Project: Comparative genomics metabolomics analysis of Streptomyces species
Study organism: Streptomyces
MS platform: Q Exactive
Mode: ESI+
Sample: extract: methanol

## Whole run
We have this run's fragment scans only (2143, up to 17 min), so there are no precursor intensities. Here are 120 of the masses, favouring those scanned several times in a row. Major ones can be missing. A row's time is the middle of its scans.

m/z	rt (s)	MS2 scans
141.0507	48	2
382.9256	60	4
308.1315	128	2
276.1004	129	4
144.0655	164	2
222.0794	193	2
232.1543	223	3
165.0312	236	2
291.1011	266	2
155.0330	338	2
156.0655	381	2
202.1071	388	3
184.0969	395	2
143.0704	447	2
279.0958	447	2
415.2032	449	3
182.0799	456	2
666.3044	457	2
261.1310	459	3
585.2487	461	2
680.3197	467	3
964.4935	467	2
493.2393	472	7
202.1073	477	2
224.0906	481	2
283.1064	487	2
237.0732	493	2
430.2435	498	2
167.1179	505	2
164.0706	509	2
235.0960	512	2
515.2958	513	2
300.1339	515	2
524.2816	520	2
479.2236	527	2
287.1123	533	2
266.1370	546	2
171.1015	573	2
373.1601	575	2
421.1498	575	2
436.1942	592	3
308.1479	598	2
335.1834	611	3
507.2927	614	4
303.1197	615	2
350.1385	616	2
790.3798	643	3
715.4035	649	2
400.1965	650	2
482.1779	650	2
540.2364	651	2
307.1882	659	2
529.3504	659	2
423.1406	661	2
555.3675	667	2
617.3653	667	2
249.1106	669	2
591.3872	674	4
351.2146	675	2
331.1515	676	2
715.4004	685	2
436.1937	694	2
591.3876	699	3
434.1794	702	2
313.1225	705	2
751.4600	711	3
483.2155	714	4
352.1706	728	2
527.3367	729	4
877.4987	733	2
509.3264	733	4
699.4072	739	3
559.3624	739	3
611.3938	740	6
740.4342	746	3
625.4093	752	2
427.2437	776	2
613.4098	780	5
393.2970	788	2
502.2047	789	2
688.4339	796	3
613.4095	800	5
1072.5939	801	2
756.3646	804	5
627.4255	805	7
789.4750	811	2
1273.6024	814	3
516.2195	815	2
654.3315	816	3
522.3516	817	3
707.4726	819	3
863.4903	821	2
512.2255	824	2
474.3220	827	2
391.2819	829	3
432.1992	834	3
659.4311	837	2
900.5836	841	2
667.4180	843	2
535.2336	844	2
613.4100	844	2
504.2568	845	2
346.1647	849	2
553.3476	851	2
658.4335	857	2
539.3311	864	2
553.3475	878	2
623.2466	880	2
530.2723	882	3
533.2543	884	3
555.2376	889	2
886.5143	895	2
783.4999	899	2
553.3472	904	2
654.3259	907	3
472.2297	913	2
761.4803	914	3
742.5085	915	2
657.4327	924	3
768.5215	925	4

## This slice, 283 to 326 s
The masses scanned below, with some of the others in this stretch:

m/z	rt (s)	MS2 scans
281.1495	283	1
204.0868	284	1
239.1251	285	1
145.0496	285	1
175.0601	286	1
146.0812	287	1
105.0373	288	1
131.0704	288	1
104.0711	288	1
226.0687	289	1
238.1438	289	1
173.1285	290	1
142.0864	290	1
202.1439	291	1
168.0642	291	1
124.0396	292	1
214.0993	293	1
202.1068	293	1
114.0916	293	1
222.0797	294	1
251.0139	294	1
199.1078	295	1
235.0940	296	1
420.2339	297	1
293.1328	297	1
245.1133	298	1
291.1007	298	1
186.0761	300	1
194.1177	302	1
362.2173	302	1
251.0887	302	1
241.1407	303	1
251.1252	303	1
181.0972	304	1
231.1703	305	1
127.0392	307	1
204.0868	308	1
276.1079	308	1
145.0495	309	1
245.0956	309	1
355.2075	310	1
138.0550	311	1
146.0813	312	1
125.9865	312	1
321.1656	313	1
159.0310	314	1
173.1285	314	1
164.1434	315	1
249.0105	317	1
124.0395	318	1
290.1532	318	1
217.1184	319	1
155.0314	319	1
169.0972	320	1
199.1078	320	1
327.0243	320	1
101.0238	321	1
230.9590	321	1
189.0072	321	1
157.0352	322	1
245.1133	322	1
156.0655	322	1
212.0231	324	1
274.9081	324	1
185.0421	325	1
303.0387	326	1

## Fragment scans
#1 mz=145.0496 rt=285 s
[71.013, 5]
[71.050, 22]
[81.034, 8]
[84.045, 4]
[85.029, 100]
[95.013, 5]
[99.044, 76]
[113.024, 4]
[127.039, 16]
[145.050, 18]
Composition C6H9O4+; not identified further. Estimated probability 1.00.
Fragment ions:
- 71.013 C3H3O2+ loss of C3H6O2
- 71.050 C4H7O+ loss of C2H2O3
- 81.034 C5H5O+ loss of CH2O2 + H2O
- 85.029 C4H5O2+ loss of C2H4O2
- 95.013 C5H3O2+
- 99.044 C5H7O2+ loss of CH2O2
- 127.039 C6H7O3+ loss of H2O
- 145.050 C6H9O4+ (precursor)

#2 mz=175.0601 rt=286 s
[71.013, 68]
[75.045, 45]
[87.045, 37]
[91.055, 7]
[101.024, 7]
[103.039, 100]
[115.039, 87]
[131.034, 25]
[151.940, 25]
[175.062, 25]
Composition C7H11O5+; not identified further. Estimated probability 0.99.
Fragment ions:
- 71.013 C3H3O2+ loss of C4H8O3
- 75.045 C3H7O2+ loss of C4H4O3
- 87.045 C4H7O2+ loss of C3H4O3
- 101.024 C4H5O3+ loss of C3H6O2
- 103.039 C4H7O3+ loss of C3H4O2
- 115.039 C5H7O3+ loss of C2H4O2
- 131.034 C5H7O4+ loss of C2H4O
- 175.062 C7H11O5+ (precursor)

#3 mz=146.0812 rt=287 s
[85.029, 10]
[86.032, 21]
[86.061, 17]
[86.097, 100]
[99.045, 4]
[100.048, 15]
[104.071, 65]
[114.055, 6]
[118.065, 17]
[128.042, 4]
C6H12NO3+; most likely C6H11NO3 as [M+H]+. No structure assigned. Estimated probability 0.96. Likely class: Carboxylic acids and derivatives.
Fragment ions:
- 85.029 C4H5O2+ loss of C2H7NO
- 86.061 C4H8NO+ loss of C2H4O2
- 104.071 C4H10NO2+ loss of C2H2O
- 114.055 C5H8NO2+ loss of CH4O

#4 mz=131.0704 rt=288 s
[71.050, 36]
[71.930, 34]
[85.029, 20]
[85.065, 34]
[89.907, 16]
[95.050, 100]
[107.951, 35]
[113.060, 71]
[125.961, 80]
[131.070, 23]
C6H11O3+; most likely C6H10O3 as [M+H]+. No structure assigned. Estimated probability 0.93.
Fragment ions:
- 71.050 C4H7O+ loss of C2H4O2
- 85.029 C4H5O2+ loss of C2H6O
- 85.065 C5H9O+ loss of CH2O2
- 95.050 C6H7O+ loss of 2 H2O
- 113.060 C6H9O2+ loss of H2O
- 131.070 C6H11O3+ (precursor)

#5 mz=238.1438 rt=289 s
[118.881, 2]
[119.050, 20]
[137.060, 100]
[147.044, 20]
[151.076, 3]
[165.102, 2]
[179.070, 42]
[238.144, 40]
C13H20NO3+; most likely C13H20NO3 as [M]+. No structure assigned. Estimated probability 0.87.
Chance of each structure for C13H20NO3 [M]+:
- COC(=O)C(Cc1ccc(O)cc1)[N+](C)(C)C (in silico) 22%
- something else 78%
Fragment ions:
- 119.050 C8H7O+ loss of C5H13NO2
- 137.060 C8H9O2+ loss of C5H11NO
- 179.070 C10H11O3+ loss of C3H9N
- 238.144 C13H20NO3+ (precursor)

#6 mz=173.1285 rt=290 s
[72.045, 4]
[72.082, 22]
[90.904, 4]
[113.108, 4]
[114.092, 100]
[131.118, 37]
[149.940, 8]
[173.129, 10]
Putatively N-(4-acetamidobutyl)acetamide (C8H16N2O2, [M+H]+): CC(=O)NCCCCNC(C)=O.
Fragment ions:
- 72.045 C3H6NO+ loss of C5H11NO
- 72.082 C4H10N+ loss of C4H7NO2
- 113.108 C6H13N2+ loss of C2H4O2
- 114.092 C6H12NO+ loss of C2H5NO
- 131.118 C6H15N2O+ loss of C2H2O
- 173.129 C8H17N2O2+ (precursor)

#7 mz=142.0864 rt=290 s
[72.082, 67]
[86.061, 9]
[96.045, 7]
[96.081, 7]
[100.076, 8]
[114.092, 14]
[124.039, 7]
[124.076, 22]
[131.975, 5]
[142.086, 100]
Composition C7H12NO2+; not identified further. Estimated probability 0.99.
Fragment ions:
- 72.082 C4H10N+ loss of C3H2O2
- 86.061 C4H8NO+ loss of C3H4O
- 96.045 C5H6NO+ loss of C2H6O
- 96.081 C6H10N+ loss of CH2O2
- 100.076 C5H10NO+ loss of C2H2O
- 114.092 C6H12NO+ loss of CO
- 124.076 C7H10NO+ loss of H2O
- 142.086 C7H12NO2+ (precursor)

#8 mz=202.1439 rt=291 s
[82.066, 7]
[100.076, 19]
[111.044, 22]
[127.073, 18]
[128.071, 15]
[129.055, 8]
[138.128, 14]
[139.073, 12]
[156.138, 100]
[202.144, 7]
C10H20NO3+; most likely C10H19NO3 as [M+H]+. No structure assigned. Estimated probability 0.95.
Chance of each structure for C10H19NO3 [M+H]+:
- 2-(butylamino)-5-oxohexanoic acid, CCCCNC(CCC(C)=O)C(=O)O 7%
- CC(=O)CC(C)NC(C(=O)O)C(C)C 3%
- something else 90%
Fragment ions:
- 82.066 C5H8N+ loss of C5H12O3
- 100.076 C5H10NO+ loss of C5H10O2
- 111.044 C6H7O2+
- 128.071 C6H10NO2+ loss of C4H10O
- 129.055 C6H9O3+ loss of C4H11N
- 138.128 C9H16N+ loss of CH2O2 + H2O
- 156.138 C9H18NO+ loss of CH2O2
- 202.144 C10H20NO3+ (precursor)

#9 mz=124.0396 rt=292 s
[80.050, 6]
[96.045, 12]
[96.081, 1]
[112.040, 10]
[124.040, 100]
Composition C6H6NO2+; not identified further. Estimated probability 0.99.
Fragment ions:
- 80.050 C5H6N+ loss of CO2
- 96.045 C5H6NO+ loss of CO
- 124.040 C6H6NO2+ (precursor)

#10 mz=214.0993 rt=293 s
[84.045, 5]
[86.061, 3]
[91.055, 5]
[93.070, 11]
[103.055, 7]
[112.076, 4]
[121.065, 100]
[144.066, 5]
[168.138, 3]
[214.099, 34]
Composition C11H17ClNO+; not identified further. Estimated probability 0.94.
Fragment ions:
- 84.045 C4H6NO+ loss of C7H11Cl
- 91.055 C7H7+ loss of C4H10ClNO
- 93.070 C7H9+ loss of C4H8ClNO
- 103.055 C8H7+
- 112.076 C6H10NO+ loss of C5H7Cl
- 121.065 C8H9O+ loss of C3H8ClN
- 214.099 C11H17ClNO+ (precursor)

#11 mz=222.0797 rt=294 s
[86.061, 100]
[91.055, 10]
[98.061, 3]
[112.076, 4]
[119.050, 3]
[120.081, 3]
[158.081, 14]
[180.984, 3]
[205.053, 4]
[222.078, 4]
C8H16NO4S+; most likely C8H15NO4S as [M+H]+. No structure assigned. Estimated probability 0.81.
Fragment ions:
- 86.061 C4H8NO+ loss of C4H8O3S
- 91.055 C7H7+
- 112.076 C6H10NO+ loss of C2H6O3S
- 158.081 C7H12NO3+ loss of CH4OS
- 222.078 C8H16NO4S+ (precursor)

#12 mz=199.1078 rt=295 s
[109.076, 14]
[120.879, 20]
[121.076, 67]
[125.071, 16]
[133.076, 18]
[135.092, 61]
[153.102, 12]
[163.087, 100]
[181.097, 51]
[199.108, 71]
C9H15N2O3+; most likely C9H14N2O3 as [M+H]+. No structure assigned. Estimated probability 0.96. Likely class: Diazines.
Chance of each structure for C9H14N2O3 [M+H]+:
- 2-Methyl-3-(2',3',4'-trihydroxybutyl)pyrazine, Cc1nccnc1CC(O)C(O)CO 26%
- 4-(6-methylpyrazin-2-yl)butane-1,2,3-triol, Cc1cncc(CC(O)C(O)CO)n1 22%
- something else 52%
Fragment ions:
- 109.076 C6H9N2+ loss of C3H6O3
- 121.076 C7H9N2+ loss of C2H6O3
- 125.071 C6H9N2O+ loss of C3H6O2
- 133.076 C8H9N2+
- 135.092 C8H11N2+ loss of CH2O2 + H2O
- 153.102 C8H13N2O+ loss of CH2O2
- 163.087 C9H11N2O+ loss of 2 H2O
- 181.097 C9H13N2O2+ loss of H2O
- 199.108 C9H15N2O3+ (precursor)

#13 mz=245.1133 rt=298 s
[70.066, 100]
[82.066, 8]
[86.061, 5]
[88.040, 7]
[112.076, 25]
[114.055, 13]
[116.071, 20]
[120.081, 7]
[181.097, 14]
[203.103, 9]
C10H17N2O5+; most likely C10H16N2O5 as [M+H]+. No structure assigned. Estimated probability 0.97. Likely class: Carboxylic acids and derivatives.
Chance of each structure for C10H16N2O5 [M+H]+:
- CC(=O)N1CCCC1C(=O)NC(CO)C(=O)O (in silico) 9%
- Prolylglutamic acid, O=C(O)CCC(NC(=O)C1CCCN1)C(=O)O 3%
- something else 88%
Fragment ions:
- 70.066 C4H8N+ loss of C6H9NO5
- 82.066 C5H8N+ loss of C5H9NO5
- 86.061 C4H8NO+ loss of C6H9NO4
- 88.040 C3H6NO2+ loss of C7H11NO3
- 112.076 C6H10NO+ loss of C4H7NO4
- 114.055 C5H8NO2+ loss of C5H9NO3
- 116.071 C5H10NO2+ loss of C5H7NO3
- 120.081 C8H10N+ loss of C2H7NO5
- 181.097 C9H13N2O2+ loss of CH2O2 + H2O
- 203.103 C8H15N2O4+ loss of C2H2O

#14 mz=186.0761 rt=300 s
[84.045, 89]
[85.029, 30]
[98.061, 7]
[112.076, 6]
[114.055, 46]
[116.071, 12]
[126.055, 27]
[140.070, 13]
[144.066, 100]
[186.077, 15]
Composition C8H12NO4+; not identified further. Estimated probability 1.00.
Fragment ions:
- 84.045 C4H6NO+ loss of C4H6O3
- 85.029 C4H5O2+ loss of C4H7NO2
- 98.061 C5H8NO+ loss of C3H4O3
- 112.076 C6H10NO+ loss of C2H2O3
- 114.055 C5H8NO2+ loss of C3H4O2
- 116.071 C5H10NO2+ loss of C3H2O2
- 126.055 C6H8NO2+ loss of C2H4O2
- 140.070 C7H10NO2+ loss of CH2O2
- 144.066 C6H10NO3+ loss of C2H2O
- 186.077 C8H12NO4+ (precursor)

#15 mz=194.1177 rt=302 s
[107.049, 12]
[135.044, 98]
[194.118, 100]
Composition C11H16NO2+; not identified further. Estimated probability 1.00.
Fragment ions:
- 107.049 C7H7O+ loss of C4H9NO
- 135.044 C8H7O2+ loss of C3H9N
- 194.118 C11H16NO2+ (precursor)

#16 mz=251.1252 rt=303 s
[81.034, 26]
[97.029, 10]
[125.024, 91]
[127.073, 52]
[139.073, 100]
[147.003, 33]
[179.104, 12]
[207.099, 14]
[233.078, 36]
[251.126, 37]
Ion formula probably C12H20NaO4+. Estimated probability 0.63.
Fragment ions:
- 81.034 C5H5O+ loss of C7H15NaO3
- 97.029 C5H5O2+ loss of C7H15NaO2
- 125.024 C6H5O3+
- 127.073 C5H12NaO2+ loss of C7H8O2
- 139.073 C6H12NaO2+ loss of C6H8O2
- 179.104 C9H16NaO2+ loss of C3H4O2
- 207.099 C10H16NaO3+ loss of C2H4O
- 251.126 C12H20NaO4+ (precursor)

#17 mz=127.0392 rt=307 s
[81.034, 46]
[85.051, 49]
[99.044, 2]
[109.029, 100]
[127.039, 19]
Composition C6H7O3+; not identified further. Estimated probability 1.00. Likely class: Phenols.
Fragment ions:
- 81.034 C5H5O+ loss of CH2O2
- 109.029 C6H5O2+ loss of H2O
- 127.039 C6H7O3+ (precursor)

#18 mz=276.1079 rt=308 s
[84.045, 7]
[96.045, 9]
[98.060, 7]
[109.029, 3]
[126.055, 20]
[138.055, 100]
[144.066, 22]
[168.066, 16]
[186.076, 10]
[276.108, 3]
Composition C11H18NO7+; not identified further. Estimated probability 1.00. Likely class: Organooxygen compounds.
Fragment ions:
- 84.045 C4H6NO+ loss of C7H12O6
- 96.045 C5H6NO+ loss of C6H12O6
- 98.060 C5H8NO+ loss of C6H10O6
- 126.055 C6H8NO2+ loss of C5H10O5
- 138.055 C7H8NO2+ loss of C4H10O5
- 144.066 C6H10NO3+ loss of C5H8O4
- 168.066 C8H10NO3+ loss of C3H8O4
- 186.076 C8H12NO4+ loss of C3H6O3
- 276.108 C11H18NO7+ (precursor)

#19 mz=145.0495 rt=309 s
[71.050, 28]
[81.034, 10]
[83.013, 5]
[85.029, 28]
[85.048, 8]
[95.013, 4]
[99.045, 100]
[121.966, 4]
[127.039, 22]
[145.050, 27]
Composition C6H9O4+; not identified further. Estimated probability 1.00.
Fragment ions:
- 71.050 C4H7O+ loss of C2H2O3
- 81.034 C5H5O+ loss of CH2O2 + H2O
- 83.013 C4H3O2+ loss of C2H6O2
- 85.029 C4H5O2+ loss of C2H4O2
- 95.013 C5H3O2+
- 99.045 C5H7O2+ loss of CH2O2
- 127.039 C6H7O3+ loss of H2O
- 145.050 C6H9O4+ (precursor)

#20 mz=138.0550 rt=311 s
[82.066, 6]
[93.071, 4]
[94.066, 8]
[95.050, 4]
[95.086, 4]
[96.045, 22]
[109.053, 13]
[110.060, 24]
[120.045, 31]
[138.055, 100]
Composition C7H8NO2+; not identified further. Estimated probability 1.00.
Fragment ions:
- 82.066 C5H8N+ loss of C2O2
- 94.066 C6H8N+ loss of CO2
- 95.050 C6H7O+ loss of HNCO
- 96.045 C5H6NO+ loss of C2H2O
- 109.053 C6H7NO+•
- 110.060 C6H8NO+ loss of CO
- 120.045 C7H6NO+ loss of H2O
- 138.055 C7H8NO2+ (precursor)

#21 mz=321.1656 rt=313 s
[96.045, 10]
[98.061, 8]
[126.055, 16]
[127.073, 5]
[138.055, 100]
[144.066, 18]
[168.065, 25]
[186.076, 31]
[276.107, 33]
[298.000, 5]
Composition C13H25N2O7+; not identified further. Estimated probability 1.00. Likely class: Organooxygen compounds.
Fragment ions:
- 96.045 C5H6NO+
- 98.061 C5H8NO+
- 126.055 C6H8NO2+ loss of C7H17NO5
- 138.055 C7H8NO2+
- 144.066 C6H10NO3+ loss of C7H15NO4
- 168.065 C8H10NO3+
- 186.076 C8H12NO4+ loss of C5H13NO3
- 276.107 C11H18NO7+ loss of C2H7N

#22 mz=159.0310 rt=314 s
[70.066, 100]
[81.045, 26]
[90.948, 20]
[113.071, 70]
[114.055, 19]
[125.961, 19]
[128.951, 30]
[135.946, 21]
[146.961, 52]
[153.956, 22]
Fragments with one fitting formula: 81.045 C4H5N2+, 70.066 C4H8N+. Possible markers: 70.066 (proline immonium). Formula: undetermined. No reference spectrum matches.

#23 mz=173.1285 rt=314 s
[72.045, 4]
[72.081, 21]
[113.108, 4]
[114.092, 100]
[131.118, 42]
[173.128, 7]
[M+H]+, C8H16N2O2, CC(=O)NCCCCNC(C)=O, N-(4-acetamidobutyl)acetamide [level 2]. (Organic acids and derivatives / Carboxylic acids and derivatives).
Fragment ions:
- 72.045 C3H6NO+ loss of C5H11NO
- 72.081 C4H10N+ loss of C4H7NO2
- 113.108 C6H13N2+ loss of C2H4O2
- 114.092 C6H12NO+ loss of C2H5NO
- 131.118 C6H15N2O+ loss of C2H2O
- 173.128 C8H17N2O2+ (precursor)

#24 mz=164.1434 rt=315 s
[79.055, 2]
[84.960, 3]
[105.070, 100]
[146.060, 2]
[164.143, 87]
Ion formula probably C11H18N+. This spectrum alone may not be enough to confirm it. Estimated probability 0.84.
Fragment ions:
- 105.070 C8H9+ loss of C3H9N
- 164.143 C11H18N+ (precursor)

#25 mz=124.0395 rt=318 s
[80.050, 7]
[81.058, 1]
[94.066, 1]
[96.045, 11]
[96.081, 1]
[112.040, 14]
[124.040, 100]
C6H6NO2+; most likely C6H5NO2 as [M+H]+. No structure assigned. Estimated probability 0.79.
Fragment ions:
- 80.050 C5H6N+ loss of CO2
- 96.045 C5H6NO+ loss of CO
- 124.040 C6H6NO2+ (precursor)

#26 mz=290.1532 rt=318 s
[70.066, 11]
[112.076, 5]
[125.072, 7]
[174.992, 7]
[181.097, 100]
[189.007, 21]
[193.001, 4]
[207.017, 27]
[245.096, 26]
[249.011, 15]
Ion formula probably C12H24N3O3S+. Estimated probability 0.62.
Fragment ions:
- 70.066 C4H8N+
- 112.076 C6H10NO+ loss of C6H14N2O2S
- 125.072 C6H9N2O+ loss of C6H15NO2S
- 181.097 C9H13N2O2+
- 245.096 C10H17N2O3S+ loss of C2H7N

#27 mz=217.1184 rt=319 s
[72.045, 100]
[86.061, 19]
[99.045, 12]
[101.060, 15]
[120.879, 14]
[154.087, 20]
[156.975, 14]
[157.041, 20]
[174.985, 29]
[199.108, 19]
C9H17N2O4+; most likely C9H16N2O4 as [M+H]+. No structure assigned. Estimated probability 0.81.
Fragment ions:
- 72.045 C3H6NO+ loss of C6H11NO3
- 86.061 C4H8NO+ loss of C5H9NO3
- 99.045 C5H7O2+ loss of C4H10N2O2
- 101.060 C5H9O2+ loss of C4H8N2O2
- 154.087 C8H12NO2+ loss of CH5NO2
- 199.108 C9H15N2O3+ loss of H2O

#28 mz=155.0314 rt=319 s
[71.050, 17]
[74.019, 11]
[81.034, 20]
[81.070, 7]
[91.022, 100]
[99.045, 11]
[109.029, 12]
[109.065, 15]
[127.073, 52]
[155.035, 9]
Ion formula probably C5H8NaO4+. Another ion of the same compound would help confirm this. Some main peaks are unassigned, so the spectrum may be mixed.

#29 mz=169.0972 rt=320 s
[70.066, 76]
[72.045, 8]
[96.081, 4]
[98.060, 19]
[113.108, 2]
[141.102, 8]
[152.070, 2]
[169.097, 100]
Likely Cyclo(-Ala-Pro), CC1N=C(O)C2CCCN2C1=O (C8H12N2O2, [M+H]+). Estimated probability 0.71. Likely class: Carboxylic acids and derivatives.
Chance of each structure for C8H12N2O2 [M+H]+:
- Cyclo(-Ala-Pro), CC1N=C(O)C2CCCN2C1=O 71%
- something else 29%
Fragment ions:
- 70.066 C4H8N+ pyrrolinium (proline/pyrrolidine immonium)
- 72.045 C3H6NO+ loss of C5H7NO
- 96.081 C6H10N+ loss of C2H3NO2
- 98.060 C5H8NO+ loss of C3H5NO
- 141.102 C7H13N2O+ loss of CO
- 169.097 C8H13N2O2+ (precursor)

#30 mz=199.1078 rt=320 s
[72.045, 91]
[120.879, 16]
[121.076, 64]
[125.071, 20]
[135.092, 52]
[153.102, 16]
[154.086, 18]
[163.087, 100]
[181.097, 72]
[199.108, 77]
Elutes with scan 27, and the two masses fit one molecule, C9H16N2O4, as [M+H]+ there and [M+H-H2O]+ here. The ion is then C9H15N2O3+.
Fragment ions:
- 72.045 C3H6NO+ loss of C6H9NO2
- 121.076 C7H9N2+ loss of C2H6O3
- 125.071 C6H9N2O+ loss of C3H6O2
- 135.092 C8H11N2+ loss of CH2O2 + H2O
- 153.102 C8H13N2O+ loss of CH2O2
- 154.086 C8H12NO2+ loss of CH3NO
- 163.087 C9H11N2O+ loss of 2 H2O
- 181.097 C9H13N2O2+ loss of H2O
- 199.108 C9H15N2O3+ (precursor)

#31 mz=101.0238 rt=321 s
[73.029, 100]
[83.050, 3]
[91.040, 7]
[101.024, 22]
Ion formula probably C4H5O3+. May be an in-source fragment. Estimated probability 0.82.
Fragment ions:
- 73.029 C3H5O2+ loss of CO
- 101.024 C4H5O3+ (precursor)

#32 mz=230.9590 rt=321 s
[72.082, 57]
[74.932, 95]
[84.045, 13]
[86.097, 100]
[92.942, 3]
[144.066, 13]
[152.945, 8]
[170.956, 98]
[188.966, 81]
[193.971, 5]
Reads as inorganic or metal-containing ion. Estimated probability 0.80.

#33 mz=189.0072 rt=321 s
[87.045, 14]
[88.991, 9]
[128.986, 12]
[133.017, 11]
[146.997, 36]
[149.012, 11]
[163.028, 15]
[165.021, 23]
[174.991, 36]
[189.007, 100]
Reads as calcium adduct ion (CaC6H8NO2Na+). Estimated probability 0.61.

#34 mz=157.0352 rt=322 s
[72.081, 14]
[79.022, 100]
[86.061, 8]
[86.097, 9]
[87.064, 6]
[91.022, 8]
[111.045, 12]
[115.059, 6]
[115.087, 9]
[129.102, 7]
The ion at 79.022 would be the monomer if this is a proton-bound dimer. Fragments with one fitting formula: 86.061 C4H8NO+. Formula: undetermined. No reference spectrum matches.

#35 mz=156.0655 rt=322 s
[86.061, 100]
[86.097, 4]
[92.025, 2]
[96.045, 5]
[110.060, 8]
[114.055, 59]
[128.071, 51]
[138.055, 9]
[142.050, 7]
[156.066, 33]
Composition C7H10NO3+; not identified further. Estimated probability 1.00.
Fragment ions:
- 86.061 C4H8NO+ loss of C3H2O2
- 96.045 C5H6NO+ loss of C2H4O2
- 110.060 C6H8NO+ loss of CH2O2
- 114.055 C5H8NO2+ loss of C2H2O
- 128.071 C6H10NO2+ loss of CO
- 138.055 C7H8NO2+ loss of H2O
- 142.050 C6H8NO3+ loss of CH2
- 156.066 C7H10NO3+ (precursor)

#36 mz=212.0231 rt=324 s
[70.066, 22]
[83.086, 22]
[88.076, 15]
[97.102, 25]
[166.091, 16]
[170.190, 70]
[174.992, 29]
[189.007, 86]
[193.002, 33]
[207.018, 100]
Fragments with one fitting formula: 88.076 C4H10NO+, 70.066 C4H8N+. Possible markers: 70.066 (proline immonium). Formula: undetermined. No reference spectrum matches.

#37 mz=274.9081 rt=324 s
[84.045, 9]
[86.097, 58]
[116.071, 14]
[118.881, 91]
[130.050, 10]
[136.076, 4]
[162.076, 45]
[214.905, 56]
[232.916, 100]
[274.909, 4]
Reads as inorganic or metal-containing ion. Estimated probability 0.80.

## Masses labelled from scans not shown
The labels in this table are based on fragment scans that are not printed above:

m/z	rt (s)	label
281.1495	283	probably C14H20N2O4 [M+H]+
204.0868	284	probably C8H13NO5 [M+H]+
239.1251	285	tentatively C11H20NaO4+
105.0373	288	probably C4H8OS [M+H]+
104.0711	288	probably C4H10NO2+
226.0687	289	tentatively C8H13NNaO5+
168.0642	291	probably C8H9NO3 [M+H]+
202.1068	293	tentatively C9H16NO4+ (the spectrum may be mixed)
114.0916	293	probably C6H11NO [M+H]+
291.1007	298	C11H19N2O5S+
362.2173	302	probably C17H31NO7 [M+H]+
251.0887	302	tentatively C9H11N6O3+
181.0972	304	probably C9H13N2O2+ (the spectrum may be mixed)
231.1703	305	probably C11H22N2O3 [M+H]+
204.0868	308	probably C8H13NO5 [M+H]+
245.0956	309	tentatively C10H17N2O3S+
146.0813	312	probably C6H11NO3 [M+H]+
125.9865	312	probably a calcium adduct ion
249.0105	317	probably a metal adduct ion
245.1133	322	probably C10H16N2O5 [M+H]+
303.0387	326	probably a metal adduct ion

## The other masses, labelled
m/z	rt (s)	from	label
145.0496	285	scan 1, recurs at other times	C6H9O4+ (perhaps background, or a peak's tail)
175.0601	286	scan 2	C7H11O5+
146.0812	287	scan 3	probably C6H11NO3 [M+H]+
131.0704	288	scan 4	probably C6H10O3 [M+H]+
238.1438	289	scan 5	probably C13H20NO3 [M]+
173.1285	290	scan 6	putatively N-(4-acetamidobutyl)acetamide, C8H16N2O2 [M+H]+
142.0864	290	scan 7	C7H12NO2+
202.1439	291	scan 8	probably C10H19NO3 [M+H]+
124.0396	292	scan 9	C6H6NO2+
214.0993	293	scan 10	C11H17ClNO+
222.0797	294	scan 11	probably C8H15NO4S [M+H]+
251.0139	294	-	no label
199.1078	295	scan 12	probably C9H14N2O3 [M+H]+
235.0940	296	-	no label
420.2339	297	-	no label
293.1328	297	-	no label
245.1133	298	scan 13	probably C10H16N2O5 [M+H]+
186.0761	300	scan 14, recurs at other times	C8H12NO4+ (perhaps background, or a peak's tail)
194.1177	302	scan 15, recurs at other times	C11H16NO2+ (perhaps background, or a peak's tail)
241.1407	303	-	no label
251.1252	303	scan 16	tentatively C12H20NaO4+
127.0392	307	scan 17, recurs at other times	C6H7O3+ (perhaps background, or a peak's tail)
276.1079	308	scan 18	C11H18NO7+
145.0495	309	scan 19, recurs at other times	C6H9O4+ (perhaps background, or a peak's tail)
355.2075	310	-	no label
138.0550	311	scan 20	C7H8NO2+
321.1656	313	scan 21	C13H25N2O7+
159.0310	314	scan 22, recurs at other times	no label (perhaps background, or a peak's tail)
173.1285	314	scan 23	putatively N-(4-acetamidobutyl)acetamide, C8H16N2O2 [M+H]+
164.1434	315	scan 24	tentatively C11H18N+
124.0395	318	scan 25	probably C6H5NO2 [M+H]+
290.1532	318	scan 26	tentatively C12H24N3O3S+
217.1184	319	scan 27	probably C9H16N2O4 [M+H]+
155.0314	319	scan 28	tentatively C5H8NaO4+ (the spectrum may be mixed)
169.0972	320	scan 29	likely Cyclo(-Ala-Pro), C8H12N2O2 [M+H]+
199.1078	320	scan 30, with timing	probably [M+H-H2O]+ of the molecule that gives 217.1184 (C9H16N2O4)
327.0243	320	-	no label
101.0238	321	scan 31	tentatively C4H5O3+
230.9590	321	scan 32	probably an inorganic or metal-containing ion
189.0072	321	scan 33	probably a calcium adduct ion
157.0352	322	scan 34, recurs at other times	no label (perhaps background, or a peak's tail)
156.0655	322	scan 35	C7H10NO3+
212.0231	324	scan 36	no label
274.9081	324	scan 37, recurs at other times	probably an inorganic or metal-containing ion (perhaps background, or a peak's tail)
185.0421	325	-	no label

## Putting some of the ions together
- At 319 s, 2 masses probably come from one molecule, C9H16N2O4: 217.1184 [M+H]+ and 199.1078 [M+H-H2O]+.